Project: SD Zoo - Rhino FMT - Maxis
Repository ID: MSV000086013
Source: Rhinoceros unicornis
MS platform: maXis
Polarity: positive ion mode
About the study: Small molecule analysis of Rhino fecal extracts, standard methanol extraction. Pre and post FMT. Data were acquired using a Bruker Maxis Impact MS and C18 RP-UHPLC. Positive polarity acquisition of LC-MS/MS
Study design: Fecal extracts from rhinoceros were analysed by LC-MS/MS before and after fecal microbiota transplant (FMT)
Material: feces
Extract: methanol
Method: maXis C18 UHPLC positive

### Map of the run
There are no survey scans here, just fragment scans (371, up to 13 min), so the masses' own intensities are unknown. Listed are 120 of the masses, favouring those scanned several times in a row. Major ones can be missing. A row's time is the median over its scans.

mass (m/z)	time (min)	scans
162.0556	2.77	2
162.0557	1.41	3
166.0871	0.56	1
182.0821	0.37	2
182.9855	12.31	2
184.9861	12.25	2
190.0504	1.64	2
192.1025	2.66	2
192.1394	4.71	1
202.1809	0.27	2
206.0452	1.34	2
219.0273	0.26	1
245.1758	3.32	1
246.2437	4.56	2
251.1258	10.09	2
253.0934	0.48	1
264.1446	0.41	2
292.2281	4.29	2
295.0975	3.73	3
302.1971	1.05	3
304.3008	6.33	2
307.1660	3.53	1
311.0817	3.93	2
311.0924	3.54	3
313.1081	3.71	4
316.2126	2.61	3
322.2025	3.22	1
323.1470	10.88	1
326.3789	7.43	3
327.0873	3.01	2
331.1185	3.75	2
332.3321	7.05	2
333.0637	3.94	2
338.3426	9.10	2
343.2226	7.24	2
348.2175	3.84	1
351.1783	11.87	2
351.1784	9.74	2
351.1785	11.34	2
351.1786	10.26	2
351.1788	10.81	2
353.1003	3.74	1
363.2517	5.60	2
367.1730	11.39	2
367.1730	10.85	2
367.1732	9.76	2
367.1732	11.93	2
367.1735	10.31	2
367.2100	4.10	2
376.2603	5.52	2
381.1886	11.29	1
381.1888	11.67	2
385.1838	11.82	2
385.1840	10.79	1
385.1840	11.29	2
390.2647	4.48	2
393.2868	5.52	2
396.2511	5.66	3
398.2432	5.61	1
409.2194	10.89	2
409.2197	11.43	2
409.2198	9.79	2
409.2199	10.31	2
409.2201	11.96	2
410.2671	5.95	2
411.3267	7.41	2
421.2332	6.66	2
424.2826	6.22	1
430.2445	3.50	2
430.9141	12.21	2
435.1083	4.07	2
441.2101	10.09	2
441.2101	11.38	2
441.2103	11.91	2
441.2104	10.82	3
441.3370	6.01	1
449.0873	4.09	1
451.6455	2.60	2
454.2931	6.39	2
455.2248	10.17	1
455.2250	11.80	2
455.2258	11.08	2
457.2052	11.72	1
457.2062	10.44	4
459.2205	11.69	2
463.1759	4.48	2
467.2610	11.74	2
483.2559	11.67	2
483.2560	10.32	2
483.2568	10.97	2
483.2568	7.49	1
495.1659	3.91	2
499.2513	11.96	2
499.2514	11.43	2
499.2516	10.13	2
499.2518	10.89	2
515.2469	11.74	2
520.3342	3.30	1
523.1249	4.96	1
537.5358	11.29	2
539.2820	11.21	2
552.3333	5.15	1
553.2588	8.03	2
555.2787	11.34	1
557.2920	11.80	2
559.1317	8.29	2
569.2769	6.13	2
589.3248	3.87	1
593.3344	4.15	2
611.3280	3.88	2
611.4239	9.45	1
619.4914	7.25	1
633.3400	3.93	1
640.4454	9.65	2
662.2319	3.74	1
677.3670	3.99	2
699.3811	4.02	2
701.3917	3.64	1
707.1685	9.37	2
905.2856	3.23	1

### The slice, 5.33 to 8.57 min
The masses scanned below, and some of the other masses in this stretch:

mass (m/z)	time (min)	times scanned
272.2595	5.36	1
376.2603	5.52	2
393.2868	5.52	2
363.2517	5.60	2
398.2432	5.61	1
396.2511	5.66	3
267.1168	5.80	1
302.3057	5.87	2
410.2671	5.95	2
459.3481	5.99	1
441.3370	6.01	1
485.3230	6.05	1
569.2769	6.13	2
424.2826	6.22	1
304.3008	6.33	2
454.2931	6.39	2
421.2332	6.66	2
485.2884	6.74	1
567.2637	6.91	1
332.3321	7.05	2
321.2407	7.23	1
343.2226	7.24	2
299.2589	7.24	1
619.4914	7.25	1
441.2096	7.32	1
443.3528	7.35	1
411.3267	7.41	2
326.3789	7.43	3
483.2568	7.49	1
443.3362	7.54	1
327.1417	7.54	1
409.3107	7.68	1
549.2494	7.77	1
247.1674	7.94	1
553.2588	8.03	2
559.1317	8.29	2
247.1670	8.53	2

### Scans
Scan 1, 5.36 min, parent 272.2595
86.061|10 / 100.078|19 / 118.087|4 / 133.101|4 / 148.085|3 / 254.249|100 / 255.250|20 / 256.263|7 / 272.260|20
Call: Ion C16H34NO2+, likely [M+H]+ of C16H33NO2; structure open. Confidence 0.81.
Peak formulas, by exact mass:
86.061 = C4H8NO+
254.249 = C16H32NO+ (H2O lost)
272.260 = C16H34NO2+ (precursor)
Possible structures for C16H33NO2 [M+H]+ (probability):
CCCCCCCCCCCCN1CCOC(O)C1 (in silico): 0.11
none of these: 0.89

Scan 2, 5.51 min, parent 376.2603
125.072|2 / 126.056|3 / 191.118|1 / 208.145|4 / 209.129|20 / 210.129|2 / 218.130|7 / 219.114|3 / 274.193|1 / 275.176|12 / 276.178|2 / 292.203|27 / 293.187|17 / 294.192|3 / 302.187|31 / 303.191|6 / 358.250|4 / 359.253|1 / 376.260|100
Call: Likely CC(C)(C)C(=O)Nc1cc(NC(=O)C(C)(C)C)cc(NC(=O)C(C)(C)C)c1 (C21H33N3O3, [M+H]+). Confidence 0.71. Likely class: Benzene and substituted derivatives.
Peak formulas, by exact mass:
125.072 = C6H9N2O+
126.056 = C6H8NO2+
191.118 = C11H15N2O+
208.145 = C11H18N3O+
209.129 = C11H17N2O2+
218.130 = C12H16N3O+
219.114 = C12H15N2O2+
275.176 = C16H23N2O2+ (piece *c1cc(NC(=O)C(C)(C)C)cc(NC(=O)C(C)(C)C)c1)
292.203 = C16H26N3O2+ (piece *Nc1cc(NC(=O)C(C)(C)C)cc(NC(=O)C(C)(C)C)c1)
293.187 = C16H25N2O3+ (C5H9N lost)
302.187 = C17H24N3O2+ (C4H10O lost)
358.250 = C21H32N3O2+ (H2O lost)
376.260 = C21H34N3O3+ (precursor)
Possible structures for C21H33N3O3 [M+H]+ (probability):
CC(C)(C)C(=O)Nc1cc(NC(=O)C(C)(C)C)cc(NC(=O)C(C)(C)C)c1: 0.71
none of these: 0.29

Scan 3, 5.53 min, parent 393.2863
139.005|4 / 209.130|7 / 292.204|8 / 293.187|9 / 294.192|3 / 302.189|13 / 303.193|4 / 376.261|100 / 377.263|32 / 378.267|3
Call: Comes out with scan 2, and the two masses fit one molecule, C21H33N3O3, as [M+H]+ there and [M+NH4]+ here. [M+NH4]+ of C21H33N3O3; best candidate, uncertain: CC(C)(C)C(=O)Nc1cc(NC(=O)C(C)(C)C)cc(NC(=O)C(C)(C)C)c1. Confidence 0.67. Likely class: Benzene and substituted derivatives.
Peak formulas, by exact mass:
209.130 = C11H17N2O2+
292.204 = C16H26N3O2+
293.187 = C16H25N2O3+
376.261 = C21H34N3O3+ (NH3 lost)
Possible structures for C21H33N3O3 [M+NH4]+ (probability):
CC(C)(C)C(=O)Nc1cc(NC(=O)C(C)(C)C)cc(NC(=O)C(C)(C)C)c1: 0.67
N-[3,5-bis(2-methylbutanoylamino)phenyl]-2-methylbutanamide, CCC(C)C(=O)Nc1cc(NC(=O)C(C)CC)cc(NC(=O)C(C)CC)c1: 0.05
none of these: 0.28

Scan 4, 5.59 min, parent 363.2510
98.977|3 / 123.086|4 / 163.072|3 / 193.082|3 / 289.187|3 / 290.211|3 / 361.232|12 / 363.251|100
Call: Ion formula probably C20H36NaO4+. This scan alone may not settle the call.

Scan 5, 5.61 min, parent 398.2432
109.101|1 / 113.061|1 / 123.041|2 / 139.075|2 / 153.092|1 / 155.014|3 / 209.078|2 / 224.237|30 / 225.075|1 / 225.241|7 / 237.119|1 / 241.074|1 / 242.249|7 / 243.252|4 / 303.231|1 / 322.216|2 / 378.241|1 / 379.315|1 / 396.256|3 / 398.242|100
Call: [M+Na]+ of C21H33N3O3; best candidate, uncertain: CC(C)(C)C(=O)Nc1cc(NC(=O)C(C)(C)C)cc(NC(=O)C(C)(C)C)c1. Another ion of the same compound would help confirm this. Confidence 0.50.
Peak formulas, by exact mass:
109.101 = C8H13+
113.061 = C6H9O2+
224.237 = C15H30N+
398.242 = C21H33N3NaO3+ (precursor)

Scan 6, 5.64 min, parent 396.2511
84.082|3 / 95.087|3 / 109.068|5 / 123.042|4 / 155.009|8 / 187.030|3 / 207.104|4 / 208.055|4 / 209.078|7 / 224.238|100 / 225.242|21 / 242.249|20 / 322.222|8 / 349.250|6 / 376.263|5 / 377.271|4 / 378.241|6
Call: Ion C18H39NO6P+, likely [M+H]+ of C18H38NO6P; structure open. Confidence 0.79.
Peak formulas, by exact mass:
207.104 = C12H15O3+
224.238 = C15H30N+
242.249 = C15H32NO+
378.241 = C18H37NO5P+ (H2O lost)

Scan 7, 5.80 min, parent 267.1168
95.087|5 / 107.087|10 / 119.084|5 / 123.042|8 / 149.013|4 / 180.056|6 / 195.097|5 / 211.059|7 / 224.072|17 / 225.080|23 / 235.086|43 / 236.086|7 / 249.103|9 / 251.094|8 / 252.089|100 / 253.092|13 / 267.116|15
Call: Likely metal adduct ion. Confidence 0.80.

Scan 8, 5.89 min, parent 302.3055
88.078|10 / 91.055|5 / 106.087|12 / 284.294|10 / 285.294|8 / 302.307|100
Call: The ion is C18H40NO2+.

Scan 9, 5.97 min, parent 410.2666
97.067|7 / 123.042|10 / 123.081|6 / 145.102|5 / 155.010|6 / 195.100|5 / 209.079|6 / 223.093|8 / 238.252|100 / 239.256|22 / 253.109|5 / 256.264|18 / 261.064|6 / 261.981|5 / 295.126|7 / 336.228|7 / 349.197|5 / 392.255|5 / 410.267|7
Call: Ion formula probably C19H41NO6P+. This scan alone may not settle the call.

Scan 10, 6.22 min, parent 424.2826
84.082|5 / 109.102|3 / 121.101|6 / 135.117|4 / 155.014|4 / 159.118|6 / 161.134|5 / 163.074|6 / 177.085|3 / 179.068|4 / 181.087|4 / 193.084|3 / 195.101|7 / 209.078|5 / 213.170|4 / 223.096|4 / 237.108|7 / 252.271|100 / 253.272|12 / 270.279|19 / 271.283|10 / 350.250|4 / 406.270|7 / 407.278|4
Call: A weak lead: LPE O-15:1, C20H42NO6P, [M+H]+. Confidence 0.81.
Peak formulas, by exact mass:
84.082 = C5H10N+
121.101 = C9H13+
159.118 = C12H15+
161.134 = C12H17+
252.271 = C17H34N+
270.279 = C17H36NO+
350.250 = C17H37NO4P+ (C3H6O2 lost)

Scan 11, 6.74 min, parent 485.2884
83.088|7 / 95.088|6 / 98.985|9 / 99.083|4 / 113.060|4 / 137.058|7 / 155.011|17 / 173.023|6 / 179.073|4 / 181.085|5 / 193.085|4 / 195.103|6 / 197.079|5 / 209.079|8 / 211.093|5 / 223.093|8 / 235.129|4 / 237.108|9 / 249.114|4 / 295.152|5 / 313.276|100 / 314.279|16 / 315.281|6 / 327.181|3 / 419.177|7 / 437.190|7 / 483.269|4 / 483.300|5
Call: Likely the lipid LPG 16:0 (C22H45O9P, [M+H]+). Confidence 0.87.
Peak formulas, by exact mass:
98.985 = H4O4P+
113.060 = C6H9O2+
155.011 = C3H8O5P+
179.073 = C10H11O3+
193.085 = C11H13O3+
195.103 = C11H15O3+
313.276 = C19H37O3+

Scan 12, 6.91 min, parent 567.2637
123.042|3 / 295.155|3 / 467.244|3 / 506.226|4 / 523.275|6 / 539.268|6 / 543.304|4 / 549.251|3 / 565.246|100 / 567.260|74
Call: Tentative formulas, best first: C33H40KN2O4+ 0.11.

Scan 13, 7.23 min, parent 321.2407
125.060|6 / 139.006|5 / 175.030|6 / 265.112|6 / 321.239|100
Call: Ion formula probably C18H34NaO3+. This scan alone may not settle the call.

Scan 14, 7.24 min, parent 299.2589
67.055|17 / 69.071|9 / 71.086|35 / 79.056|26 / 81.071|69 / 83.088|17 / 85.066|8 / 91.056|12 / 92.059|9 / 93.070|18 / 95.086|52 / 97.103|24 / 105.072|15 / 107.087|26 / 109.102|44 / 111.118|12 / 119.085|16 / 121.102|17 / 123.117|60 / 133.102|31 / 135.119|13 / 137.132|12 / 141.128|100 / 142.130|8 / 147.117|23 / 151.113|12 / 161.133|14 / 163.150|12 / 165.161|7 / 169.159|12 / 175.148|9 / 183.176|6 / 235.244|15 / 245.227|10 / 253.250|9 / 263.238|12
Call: [M+H]+ of C18H34O3; best candidate, uncertain: 10-Oxooctadecanoic acid, CCCCCCCCC(=O)CCCCCCCCC(=O)O. Confidence 0.65. Likely class: Fatty Acyls.
Peak formulas, by exact mass:
67.055 = C5H7+
69.071 = C5H9+
71.086 = C5H11+
81.071 = C6H9+
85.066 = C5H9O+
91.056 = C7H7+
93.070 = C7H9+
95.086 = C7H11+
97.103 = C7H13+
105.072 = C8H9+
107.087 = C8H11+
109.102 = C8H13+
111.118 = C8H15+
119.085 = C9H11+
121.102 = C9H13+
123.117 = C9H15+
133.102 = C10H13+
135.119 = C10H15+
137.132 = C10H17+
141.128 = C9H17O+
147.117 = C11H15+
151.113 = C10H15O+
161.133 = C12H17+
163.150 = C12H19+
169.159 = C11H21O+
183.176 = C12H23O+
235.244 = C17H31+ (CH2O2 + H2O lost)
245.227 = C18H29+ (3 H2O lost)
263.238 = C18H31O+ (2 H2O lost)
Possible structures for C18H34O3 [M+H]+ (probability):
10-Oxooctadecanoic acid, CCCCCCCCC(=O)CCCCCCCCC(=O)O: 0.65
none of these: 0.35

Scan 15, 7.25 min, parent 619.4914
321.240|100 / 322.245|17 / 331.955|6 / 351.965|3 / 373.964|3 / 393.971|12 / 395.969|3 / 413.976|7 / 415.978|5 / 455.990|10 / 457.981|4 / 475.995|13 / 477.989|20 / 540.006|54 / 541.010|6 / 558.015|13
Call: Elutes with scan 14, and together they fit one molecule, C18H34O3, as [M+H]+ there and [2M+Na]+ here. So this ion is probably C36H68NaO6+.

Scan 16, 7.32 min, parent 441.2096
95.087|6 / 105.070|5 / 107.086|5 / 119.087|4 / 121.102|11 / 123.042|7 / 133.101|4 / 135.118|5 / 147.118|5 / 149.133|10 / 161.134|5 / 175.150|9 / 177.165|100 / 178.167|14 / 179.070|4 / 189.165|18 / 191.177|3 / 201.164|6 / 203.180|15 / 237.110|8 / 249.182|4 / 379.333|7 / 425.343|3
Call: By mass alone: 161.134 C12H17+, 149.133 C11H17+, 135.118 C10H15+, 121.102 C9H13+, 107.086 C8H11+, 95.087 C7H11+. Tentative formulas, best first: C17H33N2O11+ 0.24.

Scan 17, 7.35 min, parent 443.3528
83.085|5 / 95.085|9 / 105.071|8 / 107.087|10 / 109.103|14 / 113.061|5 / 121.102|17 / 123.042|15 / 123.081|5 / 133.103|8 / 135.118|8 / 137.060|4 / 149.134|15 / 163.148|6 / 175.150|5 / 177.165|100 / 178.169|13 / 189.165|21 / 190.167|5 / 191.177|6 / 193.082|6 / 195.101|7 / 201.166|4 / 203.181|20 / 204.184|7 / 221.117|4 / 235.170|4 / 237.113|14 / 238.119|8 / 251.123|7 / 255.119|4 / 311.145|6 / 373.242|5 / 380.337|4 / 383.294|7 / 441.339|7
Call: Ion C29H47O3+, likely [M+H]+ of C29H46O3; structure open. Confidence 0.83. Likely class: Prenol lipids.
Peak formulas, by exact mass:
83.085 = C6H11+
95.085 = C7H11+
105.071 = C8H9+
107.087 = C8H11+
109.103 = C8H13+
113.061 = C6H9O2+
121.102 = C9H13+
123.081 = C8H11O+
133.103 = C10H13+
135.118 = C10H15+
149.134 = C11H17+
163.148 = C12H19+
175.150 = C13H19+
177.165 = C13H21+
189.165 = C14H21+
201.166 = C15H21+
203.181 = C15H23+
221.117 = C13H17O3+
235.170 = C15H23O2+
383.294 = C26H39O2+ (C3H8O lost)

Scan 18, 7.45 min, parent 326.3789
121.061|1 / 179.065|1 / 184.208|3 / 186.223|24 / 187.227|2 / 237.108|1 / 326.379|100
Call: Tentatively Didecyl-dimethylammonium, CCCCCCCCCC[N+](C)(C)CCCCCCCCCC or a related isomer (C22H48N, [M]+). Confidence 0.53. Likely class: Organonitrogen compounds. This scan alone may not settle the call.
Peak formulas, by exact mass:
184.208 = C12H26N+
186.223 = C12H28N+
326.379 = C22H48N+ (precursor)

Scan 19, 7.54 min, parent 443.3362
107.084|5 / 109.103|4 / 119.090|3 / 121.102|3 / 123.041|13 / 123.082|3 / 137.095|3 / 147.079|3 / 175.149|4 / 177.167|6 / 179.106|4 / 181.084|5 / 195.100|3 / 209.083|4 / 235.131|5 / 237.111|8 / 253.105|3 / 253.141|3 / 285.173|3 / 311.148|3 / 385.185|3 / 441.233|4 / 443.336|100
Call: By mass alone: 123.082 C8H11O+, 121.102 C9H13+, 109.103 C8H13+.

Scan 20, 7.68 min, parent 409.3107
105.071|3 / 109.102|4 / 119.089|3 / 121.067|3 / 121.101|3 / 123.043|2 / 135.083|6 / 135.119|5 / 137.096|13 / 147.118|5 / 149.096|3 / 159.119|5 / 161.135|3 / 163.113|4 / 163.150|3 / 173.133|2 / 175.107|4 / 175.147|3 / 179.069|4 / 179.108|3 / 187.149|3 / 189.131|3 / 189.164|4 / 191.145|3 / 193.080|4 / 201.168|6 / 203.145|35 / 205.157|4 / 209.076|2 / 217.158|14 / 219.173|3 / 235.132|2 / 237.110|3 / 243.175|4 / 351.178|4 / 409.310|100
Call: Ion C28H41O2+, likely [M+H]+ of C28H40O2; structure open. This scan alone may not settle the call. Confidence 0.76.
Peak formulas, by exact mass:
105.071 = C8H9+
109.102 = C8H13+
121.067 = C8H9O+
121.101 = C9H13+
135.083 = C9H11O+
137.096 = C9H13O+
147.118 = C11H15+
149.096 = C10H13O+
159.119 = C12H15+
161.135 = C12H17+
163.113 = C11H15O+
163.150 = C12H19+
173.133 = C13H17+
179.108 = C11H15O2+
187.149 = C14H19+
189.164 = C14H21+
191.145 = C13H19O+
203.145 = C14H19O+
217.158 = C15H21O+
243.175 = C17H23O+
409.310 = C28H41O2+ (precursor)
Possible structures for C28H40O2 [M+H]+ (probability):
CC1CC(=O)CC2(C)C1CCC1(C)C2CC=C2C3=C(CCC(C)(C)C3=O)CCC21C: 0.15
CC1(C)CC(=O)C2=C(C1)C1=CCC3C(C)(CCC4C(C)(C)C(=O)CCC43C)C1CC2: 0.08
none of these: 0.77

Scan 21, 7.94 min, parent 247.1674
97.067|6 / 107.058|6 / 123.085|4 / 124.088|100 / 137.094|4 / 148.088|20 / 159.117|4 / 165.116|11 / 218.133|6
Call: Ion formula probably C12H19N6+. Confidence 0.74.
Peak formulas, by exact mass:
124.088 = C6H10N3+
148.088 = C8H10N3+ (C4H9N3 lost)
165.116 = C8H13N4+ (C4H6N2 lost)

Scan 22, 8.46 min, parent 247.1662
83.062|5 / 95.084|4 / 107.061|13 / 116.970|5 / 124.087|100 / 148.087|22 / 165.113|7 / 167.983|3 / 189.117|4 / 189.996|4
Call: Ion formula probably C12H19N6+. Confidence 0.74.
Peak formulas, by exact mass:
83.062 = C4H7N2+
107.061 = C6H7N2+
124.087 = C6H10N3+
148.087 = C8H10N3+ (C4H9N3 lost)
165.113 = C8H13N4+ (C4H6N2 lost)

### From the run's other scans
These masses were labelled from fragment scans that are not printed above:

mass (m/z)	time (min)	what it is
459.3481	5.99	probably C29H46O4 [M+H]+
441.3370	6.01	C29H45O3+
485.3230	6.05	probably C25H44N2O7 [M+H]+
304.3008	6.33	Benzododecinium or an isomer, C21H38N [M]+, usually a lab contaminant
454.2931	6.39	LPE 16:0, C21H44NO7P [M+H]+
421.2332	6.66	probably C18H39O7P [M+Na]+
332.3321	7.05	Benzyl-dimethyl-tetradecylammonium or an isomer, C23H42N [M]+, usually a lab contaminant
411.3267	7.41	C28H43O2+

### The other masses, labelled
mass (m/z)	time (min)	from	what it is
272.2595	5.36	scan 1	probably C16H33NO2 [M+H]+
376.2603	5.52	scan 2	likely CC(C)(C)C(=O)Nc1cc(NC(=O)C(C)(C)C)cc(NC(=O)C(C)(C)C)c1, C21H33N3O3 [M+H]+, usually a lab contaminant
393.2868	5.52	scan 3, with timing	probably [M+NH4]+ of the molecule that gives 376.2603 (C21H33N3O3), usually a lab contaminant
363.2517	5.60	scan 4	tentatively C20H36NaO4+
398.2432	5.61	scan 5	tentatively CC(C)(C)C(=O)Nc1cc(NC(=O)C(C)(C)C)cc(NC(=O)C(C)(C)C)c1, C21H33N3O3 [M+Na]+, usually a lab contaminant
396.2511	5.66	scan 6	probably C18H38NO6P [M+H]+
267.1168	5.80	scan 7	probably a metal adduct ion
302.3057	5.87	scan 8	probably C18H40NO2+
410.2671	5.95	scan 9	tentatively C19H41NO6P+
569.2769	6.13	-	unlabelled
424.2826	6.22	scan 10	tentatively LPE O-15:1, C20H42NO6P [M+H]+
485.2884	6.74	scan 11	likely LPG 16:0, C22H45O9P [M+H]+
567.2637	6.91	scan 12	unlabelled
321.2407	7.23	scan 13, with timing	probably [M+Na]+ of the molecule that gives 299.2589 (tentatively 10-Oxooctadecanoic acid)
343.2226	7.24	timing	probably [M+2Na-H]+ of the molecule that gives 299.2589 (tentatively 10-Oxooctadecanoic acid)
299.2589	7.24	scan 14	tentatively 10-Oxooctadecanoic acid, C18H34O3 [M+H]+
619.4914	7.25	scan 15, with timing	probably [2M+Na]+ of the molecule that gives 299.2589 (tentatively 10-Oxooctadecanoic acid)
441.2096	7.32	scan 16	unlabelled
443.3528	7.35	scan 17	probably C29H46O3 [M+H]+
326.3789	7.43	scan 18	tentatively Didecyl-dimethylammonium or an isomer, C22H48N [M]+, usually a lab contaminant
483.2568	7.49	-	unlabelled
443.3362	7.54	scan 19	unlabelled
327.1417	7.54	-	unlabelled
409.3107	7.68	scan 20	probably C28H40O2 [M+H]+
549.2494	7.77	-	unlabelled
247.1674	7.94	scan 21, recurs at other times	tentatively C12H19N6+ (perhaps background, or a peak's tail)
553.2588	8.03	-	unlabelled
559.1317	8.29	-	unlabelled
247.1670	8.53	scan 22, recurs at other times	tentatively C12H19N6+ (perhaps background, or a peak's tail)

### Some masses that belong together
- At 5.52 min, 2 masses probably come from one molecule, likely CC(C)(C)C(=O)Nc1cc(NC(=O)C(C)(C)C)cc(NC(=O)C(C)(C)C)c1 (C21H33N3O3), usually a lab contaminant: 376.2603 [M+H]+ and 393.2868 [M+NH4]+.
- At 7.24 min, 4 masses probably come from one molecule, tentatively 10-Oxooctadecanoic acid (C18H34O3): 299.2589 [M+H]+, 321.2407 [M+Na]+, 343.2226 [M+2Na-H]+ and 619.4914 [2M+Na]+.